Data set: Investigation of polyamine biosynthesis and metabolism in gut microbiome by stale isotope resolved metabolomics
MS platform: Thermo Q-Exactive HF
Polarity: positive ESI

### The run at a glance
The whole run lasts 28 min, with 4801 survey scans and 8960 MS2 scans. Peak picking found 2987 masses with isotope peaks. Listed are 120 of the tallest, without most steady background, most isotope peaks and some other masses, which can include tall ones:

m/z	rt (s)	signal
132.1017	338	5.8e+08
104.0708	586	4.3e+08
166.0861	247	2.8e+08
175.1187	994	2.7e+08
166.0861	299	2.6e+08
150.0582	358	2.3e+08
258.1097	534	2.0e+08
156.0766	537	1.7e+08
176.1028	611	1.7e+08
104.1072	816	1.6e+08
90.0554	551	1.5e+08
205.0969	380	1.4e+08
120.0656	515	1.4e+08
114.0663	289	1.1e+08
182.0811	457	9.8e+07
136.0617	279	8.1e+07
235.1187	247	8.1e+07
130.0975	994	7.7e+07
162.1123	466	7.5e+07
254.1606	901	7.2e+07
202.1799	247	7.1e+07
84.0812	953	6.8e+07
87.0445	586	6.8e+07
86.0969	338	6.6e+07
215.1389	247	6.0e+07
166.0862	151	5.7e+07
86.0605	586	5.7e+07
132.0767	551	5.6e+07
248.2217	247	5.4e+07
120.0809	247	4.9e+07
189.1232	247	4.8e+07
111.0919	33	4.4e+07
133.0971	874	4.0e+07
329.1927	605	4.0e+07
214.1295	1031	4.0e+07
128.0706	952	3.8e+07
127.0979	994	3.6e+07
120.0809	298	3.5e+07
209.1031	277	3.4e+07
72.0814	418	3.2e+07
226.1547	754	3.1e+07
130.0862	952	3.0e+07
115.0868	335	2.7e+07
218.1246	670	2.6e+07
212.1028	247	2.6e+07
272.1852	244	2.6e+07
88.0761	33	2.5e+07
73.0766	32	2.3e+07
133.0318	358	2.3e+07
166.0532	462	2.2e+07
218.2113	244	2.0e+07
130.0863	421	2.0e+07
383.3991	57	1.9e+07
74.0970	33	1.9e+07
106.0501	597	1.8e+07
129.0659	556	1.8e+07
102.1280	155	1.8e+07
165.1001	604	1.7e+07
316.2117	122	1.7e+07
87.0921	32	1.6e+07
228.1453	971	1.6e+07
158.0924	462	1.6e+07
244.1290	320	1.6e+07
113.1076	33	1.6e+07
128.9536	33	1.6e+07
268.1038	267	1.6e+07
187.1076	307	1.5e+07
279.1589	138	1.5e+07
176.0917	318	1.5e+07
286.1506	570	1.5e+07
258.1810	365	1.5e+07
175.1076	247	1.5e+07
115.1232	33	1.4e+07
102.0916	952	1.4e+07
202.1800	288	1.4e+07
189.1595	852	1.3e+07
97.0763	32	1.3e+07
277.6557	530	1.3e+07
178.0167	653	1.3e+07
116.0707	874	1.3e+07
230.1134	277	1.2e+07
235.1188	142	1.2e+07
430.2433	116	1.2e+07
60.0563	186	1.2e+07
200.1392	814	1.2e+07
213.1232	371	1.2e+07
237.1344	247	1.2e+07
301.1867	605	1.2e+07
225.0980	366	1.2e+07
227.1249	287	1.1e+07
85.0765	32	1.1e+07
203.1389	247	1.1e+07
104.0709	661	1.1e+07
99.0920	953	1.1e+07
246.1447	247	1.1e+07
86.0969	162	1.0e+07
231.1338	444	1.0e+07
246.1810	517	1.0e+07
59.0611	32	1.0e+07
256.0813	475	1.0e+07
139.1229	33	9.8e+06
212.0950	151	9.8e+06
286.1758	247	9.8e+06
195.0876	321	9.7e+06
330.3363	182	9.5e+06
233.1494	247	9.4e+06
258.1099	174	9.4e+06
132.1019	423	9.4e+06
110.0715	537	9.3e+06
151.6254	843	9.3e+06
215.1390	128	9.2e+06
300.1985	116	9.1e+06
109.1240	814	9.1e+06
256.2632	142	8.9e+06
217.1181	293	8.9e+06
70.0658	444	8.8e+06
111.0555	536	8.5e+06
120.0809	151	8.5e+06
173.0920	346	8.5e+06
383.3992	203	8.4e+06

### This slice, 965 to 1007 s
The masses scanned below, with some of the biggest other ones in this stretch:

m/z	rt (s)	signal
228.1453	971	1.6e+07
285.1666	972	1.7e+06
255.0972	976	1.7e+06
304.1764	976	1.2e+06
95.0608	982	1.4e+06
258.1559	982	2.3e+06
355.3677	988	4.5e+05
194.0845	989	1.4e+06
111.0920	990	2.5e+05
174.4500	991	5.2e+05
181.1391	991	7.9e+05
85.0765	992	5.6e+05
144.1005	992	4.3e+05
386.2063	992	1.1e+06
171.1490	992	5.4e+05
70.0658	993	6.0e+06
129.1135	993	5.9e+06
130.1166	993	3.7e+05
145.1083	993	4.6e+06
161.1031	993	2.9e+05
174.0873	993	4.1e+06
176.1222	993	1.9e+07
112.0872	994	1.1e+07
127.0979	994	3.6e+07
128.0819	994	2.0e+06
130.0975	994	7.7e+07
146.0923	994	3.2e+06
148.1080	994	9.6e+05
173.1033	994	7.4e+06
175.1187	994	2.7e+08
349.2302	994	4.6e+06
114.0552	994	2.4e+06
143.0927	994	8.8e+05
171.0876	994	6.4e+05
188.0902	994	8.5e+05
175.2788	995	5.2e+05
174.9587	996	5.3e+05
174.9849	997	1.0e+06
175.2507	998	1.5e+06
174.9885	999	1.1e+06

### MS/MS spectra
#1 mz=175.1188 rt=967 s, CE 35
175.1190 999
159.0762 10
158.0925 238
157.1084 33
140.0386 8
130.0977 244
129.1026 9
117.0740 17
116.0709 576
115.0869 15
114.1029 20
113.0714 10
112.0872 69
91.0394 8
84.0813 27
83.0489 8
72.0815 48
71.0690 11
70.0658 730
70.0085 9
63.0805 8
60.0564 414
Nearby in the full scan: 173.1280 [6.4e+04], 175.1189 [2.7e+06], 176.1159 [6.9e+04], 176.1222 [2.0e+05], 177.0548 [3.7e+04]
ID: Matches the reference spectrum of Arginine. Formula C6H14N4O2, ion [M+H]+, structure NC(=N)NCCCC(N)C(=O)O.
Fragment ions: 70.0658: C4H8N+; 72.0815: C4H10N+; 112.0872: C5H10N3+ loss of CH5NO2; 113.0714: C5H9N2O+ loss of CH6N2O; 114.1029: C5H12N3+ loss of CH3NO2; 115.0869: C5H11N2O+ loss of CH4N2O; 116.0709: C5H10NO2+ (*CCCC(N)C(=O)O); 130.0977: C5H12N3O+ loss of CH3NO; 157.1084: C6H13N4O+ loss of H2O; 158.0925: C6H12N3O2+ loss of NH3; 175.1190: precursor

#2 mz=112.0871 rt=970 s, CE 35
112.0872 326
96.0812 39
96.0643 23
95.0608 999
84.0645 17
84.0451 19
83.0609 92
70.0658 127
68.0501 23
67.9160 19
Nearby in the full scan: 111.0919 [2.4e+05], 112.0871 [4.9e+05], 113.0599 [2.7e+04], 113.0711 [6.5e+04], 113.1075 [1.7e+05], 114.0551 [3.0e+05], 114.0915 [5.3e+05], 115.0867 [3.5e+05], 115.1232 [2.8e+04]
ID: Composition C5H10N3+; not identified further.
Fragment ions: 70.0658: C4H8N+ loss of CH2N2; 83.0609: C4H7N2+ loss of CH3N; 95.0608: C5H7N2+ loss of NH3; 112.0872: precursor

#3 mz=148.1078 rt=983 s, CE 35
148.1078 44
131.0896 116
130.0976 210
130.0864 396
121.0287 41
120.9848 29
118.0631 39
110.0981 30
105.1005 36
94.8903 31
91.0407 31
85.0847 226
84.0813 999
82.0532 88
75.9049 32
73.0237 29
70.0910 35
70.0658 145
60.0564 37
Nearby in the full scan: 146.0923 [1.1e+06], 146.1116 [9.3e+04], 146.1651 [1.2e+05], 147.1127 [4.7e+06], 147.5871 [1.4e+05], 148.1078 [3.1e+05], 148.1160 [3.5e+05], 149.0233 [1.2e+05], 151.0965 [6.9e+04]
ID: Ion C5H14N3O2+, likely [M+H]+ of C5H13N3O2; structure open. The spectrum may be mixed.

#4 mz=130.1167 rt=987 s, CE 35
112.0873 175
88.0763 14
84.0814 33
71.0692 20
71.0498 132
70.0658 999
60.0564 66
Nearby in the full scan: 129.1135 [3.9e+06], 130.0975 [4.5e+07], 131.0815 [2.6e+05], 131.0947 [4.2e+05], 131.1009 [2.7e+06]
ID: Composition C5H13N4+; not identified further. What was isolated is the M+1 isotope of that ion. The spectrum may be mixed.

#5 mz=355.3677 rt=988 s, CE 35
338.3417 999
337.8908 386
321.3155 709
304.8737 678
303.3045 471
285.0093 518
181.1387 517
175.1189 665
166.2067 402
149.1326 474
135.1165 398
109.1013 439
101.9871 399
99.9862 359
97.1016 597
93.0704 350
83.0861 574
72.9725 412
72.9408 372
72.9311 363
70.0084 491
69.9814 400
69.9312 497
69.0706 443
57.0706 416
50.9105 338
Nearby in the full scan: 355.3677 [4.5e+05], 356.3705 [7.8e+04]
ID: Ion formula probably C22H47N2O+. Some main peaks are unassigned, so the spectrum may be mixed.

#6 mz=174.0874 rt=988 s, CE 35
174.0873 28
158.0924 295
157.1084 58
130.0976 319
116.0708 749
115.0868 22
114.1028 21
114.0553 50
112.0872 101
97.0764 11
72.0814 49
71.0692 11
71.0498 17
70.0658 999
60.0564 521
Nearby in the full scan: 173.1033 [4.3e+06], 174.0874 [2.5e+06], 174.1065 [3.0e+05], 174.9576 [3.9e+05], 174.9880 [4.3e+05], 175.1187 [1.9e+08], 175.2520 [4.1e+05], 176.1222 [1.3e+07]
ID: Ion formula probably C6H12N3O3+.
Ranked candidates for C6H11N3O3 [M+H]+: 2-oxoarginine, N=C(N)NCCCC(=O)C(=O)O 0.30; not listed 0.70
Fragment ions: 70.0658: C4H8N+; 72.0814: C4H10N+; 112.0872: C5H10N3+ loss of CH2O3; 114.0553: C5H8NO2+ loss of CH4N2O; 116.0708: C5H10NO2+ loss of CH2N2O; 130.0976: C5H12N3O+ loss of CO2; 174.0873: precursor

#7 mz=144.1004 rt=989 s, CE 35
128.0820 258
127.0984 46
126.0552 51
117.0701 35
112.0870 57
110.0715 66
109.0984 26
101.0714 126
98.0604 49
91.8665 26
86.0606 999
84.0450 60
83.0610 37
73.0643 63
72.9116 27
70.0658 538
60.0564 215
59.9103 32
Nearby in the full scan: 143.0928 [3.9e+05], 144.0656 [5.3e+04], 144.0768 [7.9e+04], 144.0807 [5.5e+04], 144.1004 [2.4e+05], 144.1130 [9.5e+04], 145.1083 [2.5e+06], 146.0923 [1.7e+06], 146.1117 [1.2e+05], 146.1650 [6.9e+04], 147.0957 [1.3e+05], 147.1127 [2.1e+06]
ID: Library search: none. Formula: undetermined. By mass alone: 128.0820 C5H10N3O+, 112.0870 C5H10N3+, 101.0714 C4H9N2O+, 86.0606 C4H8NO+, 84.0450 C4H6NO+, 70.0658 C4H8N+. The spectrum may be mixed.

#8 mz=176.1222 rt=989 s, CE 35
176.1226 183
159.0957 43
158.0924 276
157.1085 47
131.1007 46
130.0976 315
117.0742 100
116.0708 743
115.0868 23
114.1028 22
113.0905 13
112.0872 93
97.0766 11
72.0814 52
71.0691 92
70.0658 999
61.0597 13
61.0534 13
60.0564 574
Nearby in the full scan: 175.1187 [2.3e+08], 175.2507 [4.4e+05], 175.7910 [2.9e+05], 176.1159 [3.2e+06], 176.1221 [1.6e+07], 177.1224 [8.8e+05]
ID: Tentatively Arginine, NC(N)=NCCCC(N)C(=O)O (C6H14N4O2, [M+H]+). What was isolated is the M+1 isotope of that ion.

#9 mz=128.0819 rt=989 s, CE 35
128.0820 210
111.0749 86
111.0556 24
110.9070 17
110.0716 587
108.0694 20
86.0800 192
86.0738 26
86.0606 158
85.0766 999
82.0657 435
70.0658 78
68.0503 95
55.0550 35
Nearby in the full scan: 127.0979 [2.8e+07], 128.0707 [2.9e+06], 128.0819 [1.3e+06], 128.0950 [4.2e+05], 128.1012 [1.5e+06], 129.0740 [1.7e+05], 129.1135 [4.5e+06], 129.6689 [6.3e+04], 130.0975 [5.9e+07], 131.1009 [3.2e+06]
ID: Ion C5H10N3O+, likely [M+H]+ of C5H9N3O; structure open. The spectrum may be mixed.
Ranked candidates for C5H9N3O [M+H]+: 2-amino-6-methyl-1,4-dihydropyrimidin-4-ol, CC1=CC(O)N=C(N)N1 0.07; 3,3a,4,5,6,6a-hexahydro-1H-pyrrolo[2,3-d]imidazol-2-one, O=C1NC2CCNC2N1 0.03; not listed 0.90
Fragment ions: 68.0503: C4H6N+ loss of CH4N2O; 70.0658: C4H8N+ loss of CH2N2O; 85.0766: C4H9N2+ loss of HNCO; 86.0606: C4H8NO+ loss of CH2N2; 110.0716: C5H8N3+ loss of H2O; 128.0820: precursor

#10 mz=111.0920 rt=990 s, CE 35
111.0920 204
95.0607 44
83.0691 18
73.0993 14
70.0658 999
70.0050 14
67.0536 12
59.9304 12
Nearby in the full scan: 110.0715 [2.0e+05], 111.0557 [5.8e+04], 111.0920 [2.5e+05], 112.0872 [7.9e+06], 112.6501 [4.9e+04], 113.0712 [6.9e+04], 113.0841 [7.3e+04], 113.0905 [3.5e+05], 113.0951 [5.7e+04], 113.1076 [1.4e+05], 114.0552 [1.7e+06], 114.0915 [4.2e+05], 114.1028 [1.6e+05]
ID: Composition C6H11N2+; not identified further. This scan alone may not settle the call.
Fragment ions: 70.0658: C4H8N+ loss of C2H3N; 95.0607: C5H7N2+ loss of CH4; 111.0920: precursor

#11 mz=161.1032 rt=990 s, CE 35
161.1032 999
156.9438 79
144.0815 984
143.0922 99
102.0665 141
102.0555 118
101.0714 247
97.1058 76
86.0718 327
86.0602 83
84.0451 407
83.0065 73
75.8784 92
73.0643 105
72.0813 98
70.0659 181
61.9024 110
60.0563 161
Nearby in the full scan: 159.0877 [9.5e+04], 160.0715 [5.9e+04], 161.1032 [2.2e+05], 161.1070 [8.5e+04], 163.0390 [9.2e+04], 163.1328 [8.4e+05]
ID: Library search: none. Formula: undetermined. Neutral losses: H2O to 143.0922, C2H5NO2 to 86.0718. By mass alone: 102.0665 C3H8N3O+, 102.0555 C4H8NO2+, 101.0714 C4H9N2O+, 86.0718 C3H8N3+, 86.0602 C4H8NO+, 84.0451 C4H6NO+.

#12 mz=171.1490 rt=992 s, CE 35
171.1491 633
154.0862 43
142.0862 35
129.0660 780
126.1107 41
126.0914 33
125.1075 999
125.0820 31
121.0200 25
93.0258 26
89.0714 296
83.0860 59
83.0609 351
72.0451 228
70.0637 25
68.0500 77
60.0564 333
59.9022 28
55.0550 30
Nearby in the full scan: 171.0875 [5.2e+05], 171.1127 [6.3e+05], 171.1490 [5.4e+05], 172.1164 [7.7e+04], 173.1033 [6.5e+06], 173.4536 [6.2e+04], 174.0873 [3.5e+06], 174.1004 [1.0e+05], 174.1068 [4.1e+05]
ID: Tentatively 3-Cyclohexyl-1,1-dimethylurea, CN(C)C(=O)NC1CCCCC1 (C9H18N2O, [M+H]+). The spectrum may be mixed.
Ranked candidates for C9H18N2O [M+H]+: 3-Cyclohexyl-1,1-dimethylurea, CN(C)C(=O)NC1CCCCC1 0.66; not listed 0.34
Fragment ions: 68.0500: C4H6N+; 72.0451: C3H6NO+ loss of C6H13N; 83.0609: C4H7N2+ loss of C5H12O; 83.0860: C6H11+ loss of C3H8N2O; 89.0714: C3H9N2O+ loss of C6H10; 125.1075: C7H13N2+ loss of C2H6O; 171.1491: precursor

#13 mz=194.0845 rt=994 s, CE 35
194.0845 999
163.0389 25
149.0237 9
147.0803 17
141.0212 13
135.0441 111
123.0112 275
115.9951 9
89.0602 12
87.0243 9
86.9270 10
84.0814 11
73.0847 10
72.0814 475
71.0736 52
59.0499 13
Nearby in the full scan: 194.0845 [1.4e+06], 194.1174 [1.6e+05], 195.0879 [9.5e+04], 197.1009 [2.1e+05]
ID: Tentatively 3-[2-hydroxypropyl(methyl)amino]propane-1-sulfonic acid, CC(O)CN(C)CCCS(=O)(=O)O or a related isomer (C7H17NO4S, [M+H-H2O]+).
Ranked candidates for C7H17NO4S [M+H-H2O]+: 3-[2-hydroxypropyl(methyl)amino]propane-1-sulfonic acid, CC(O)CN(C)CCCS(=O)(=O)O 0.27; C[N+](C)(CCO)CCCS(=O)(=O)[O-] 0.03; not listed 0.70
Fragment ions: 72.0814: C4H10N+; 123.0112: C3H7O3S+ loss of C4H9N; 194.0845: precursor

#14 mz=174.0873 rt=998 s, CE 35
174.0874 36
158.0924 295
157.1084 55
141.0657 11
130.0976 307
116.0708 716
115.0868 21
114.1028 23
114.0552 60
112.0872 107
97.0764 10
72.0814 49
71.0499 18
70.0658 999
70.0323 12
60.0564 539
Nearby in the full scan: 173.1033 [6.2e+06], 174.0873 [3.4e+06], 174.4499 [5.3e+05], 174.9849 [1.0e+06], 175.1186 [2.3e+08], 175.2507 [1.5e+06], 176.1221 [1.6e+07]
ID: Ion formula probably C6H12N3O3+.
Ranked candidates for C6H11N3O3 [M+H]+: 2-oxoarginine, N=C(N)NCCCC(=O)C(=O)O 0.30; not listed 0.70
Fragment ions: 70.0658: C4H8N+; 72.0814: C4H10N+; 112.0872: C5H10N3+ loss of CH2O3; 114.0552: C5H8NO2+ loss of CH4N2O; 116.0708: C5H10NO2+ loss of CH2N2O; 130.0976: C5H12N3O+ loss of CO2; 174.0874: precursor

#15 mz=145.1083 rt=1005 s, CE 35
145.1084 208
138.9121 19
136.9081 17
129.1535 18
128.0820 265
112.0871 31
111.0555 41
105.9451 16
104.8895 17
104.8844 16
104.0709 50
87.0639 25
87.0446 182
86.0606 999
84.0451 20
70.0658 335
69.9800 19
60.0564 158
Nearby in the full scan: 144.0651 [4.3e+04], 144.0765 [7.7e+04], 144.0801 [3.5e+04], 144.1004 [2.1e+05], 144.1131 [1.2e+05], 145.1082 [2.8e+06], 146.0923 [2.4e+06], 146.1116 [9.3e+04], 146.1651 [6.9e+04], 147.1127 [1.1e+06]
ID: This mass peaks at the same time as that of scan 9, and the two masses fit one molecule, C5H9N3O, as [M+H]+ there and [M+NH4]+ here. So this ion is probably C5H13N4O+.
Ranked candidates for C5H12N4O [M+H]+: 4-guanidinobutanamide, NC(=O)CCCN=C(N)N 0.39; not listed 0.61
Fragment ions: 70.0658: C4H8N+ loss of CH5N3O; 86.0606: C4H8NO+ loss of CH5N3; 128.0820: C5H10N3O+ loss of NH3; 145.1084: precursor

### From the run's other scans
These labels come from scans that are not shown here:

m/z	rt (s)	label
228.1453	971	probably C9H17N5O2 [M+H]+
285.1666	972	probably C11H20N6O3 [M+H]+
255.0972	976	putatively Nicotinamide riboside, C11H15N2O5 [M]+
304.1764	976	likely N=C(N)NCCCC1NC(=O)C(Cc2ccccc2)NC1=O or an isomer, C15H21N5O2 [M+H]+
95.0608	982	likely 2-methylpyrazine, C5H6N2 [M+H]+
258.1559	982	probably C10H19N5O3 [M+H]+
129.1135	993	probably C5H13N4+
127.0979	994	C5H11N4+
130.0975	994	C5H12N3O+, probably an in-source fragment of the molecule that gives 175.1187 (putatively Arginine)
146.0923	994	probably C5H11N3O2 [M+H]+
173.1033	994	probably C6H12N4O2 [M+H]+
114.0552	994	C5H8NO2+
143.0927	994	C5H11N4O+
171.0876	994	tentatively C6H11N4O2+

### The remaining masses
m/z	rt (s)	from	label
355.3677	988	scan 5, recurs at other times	tentatively C22H47N2O+ (the spectrum may be mixed) (perhaps background, or a peak's tail)
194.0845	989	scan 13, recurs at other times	tentatively 3-[2-hydroxypropyl(methyl)amino]propane-1-sulfonic acid or an isomer, C7H17NO4S [M+H-H2O]+, usually a lab contaminant (perhaps background, or a peak's tail)
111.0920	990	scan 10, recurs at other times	probably C6H11N2+ (perhaps background, or a peak's tail)
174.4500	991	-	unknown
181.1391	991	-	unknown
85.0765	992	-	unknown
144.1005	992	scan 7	unknown
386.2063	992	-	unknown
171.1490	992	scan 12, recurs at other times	tentatively 3-Cyclohexyl-1,1-dimethylurea, C9H18N2O [M+H]+ (the spectrum may be mixed) (perhaps background, or a peak's tail)
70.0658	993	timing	probably an in-source fragment of the molecule that gives 175.1187 (putatively Arginine)
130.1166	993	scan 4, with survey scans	probably an isotope peak of 129.1135
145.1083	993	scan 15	probably C5H12N4O [M+H]+
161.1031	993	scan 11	unknown
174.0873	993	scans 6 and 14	tentatively C6H12N3O3+
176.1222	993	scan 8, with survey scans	probably an isotope peak of 175.1187
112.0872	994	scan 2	C5H10N3+
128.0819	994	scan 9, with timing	probably [M+H-NH3]+ of the molecule that gives 145.1083 (C5H12N4O)
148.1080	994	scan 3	probably C5H13N3O2 [M+H]+ (the spectrum may be mixed)
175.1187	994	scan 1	putatively Arginine, C6H14N4O2 [M+H]+
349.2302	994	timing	probably [2M+H]+ of the molecule that gives 175.1187 (putatively Arginine)
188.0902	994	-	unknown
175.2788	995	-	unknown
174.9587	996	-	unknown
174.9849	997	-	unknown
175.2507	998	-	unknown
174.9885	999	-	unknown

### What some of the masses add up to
- At 993 s, 2 masses probably come from one molecule, C5H12N4O: 145.1083 [M+H]+ and 128.0819 [M+H-NH3]+.
- At 994 s, 4 masses probably come from one molecule, putatively Arginine (C6H14N4O2): 175.1187 [M+H]+, 349.2302 [2M+H]+, 70.0658 fragment and 130.0975 fragment.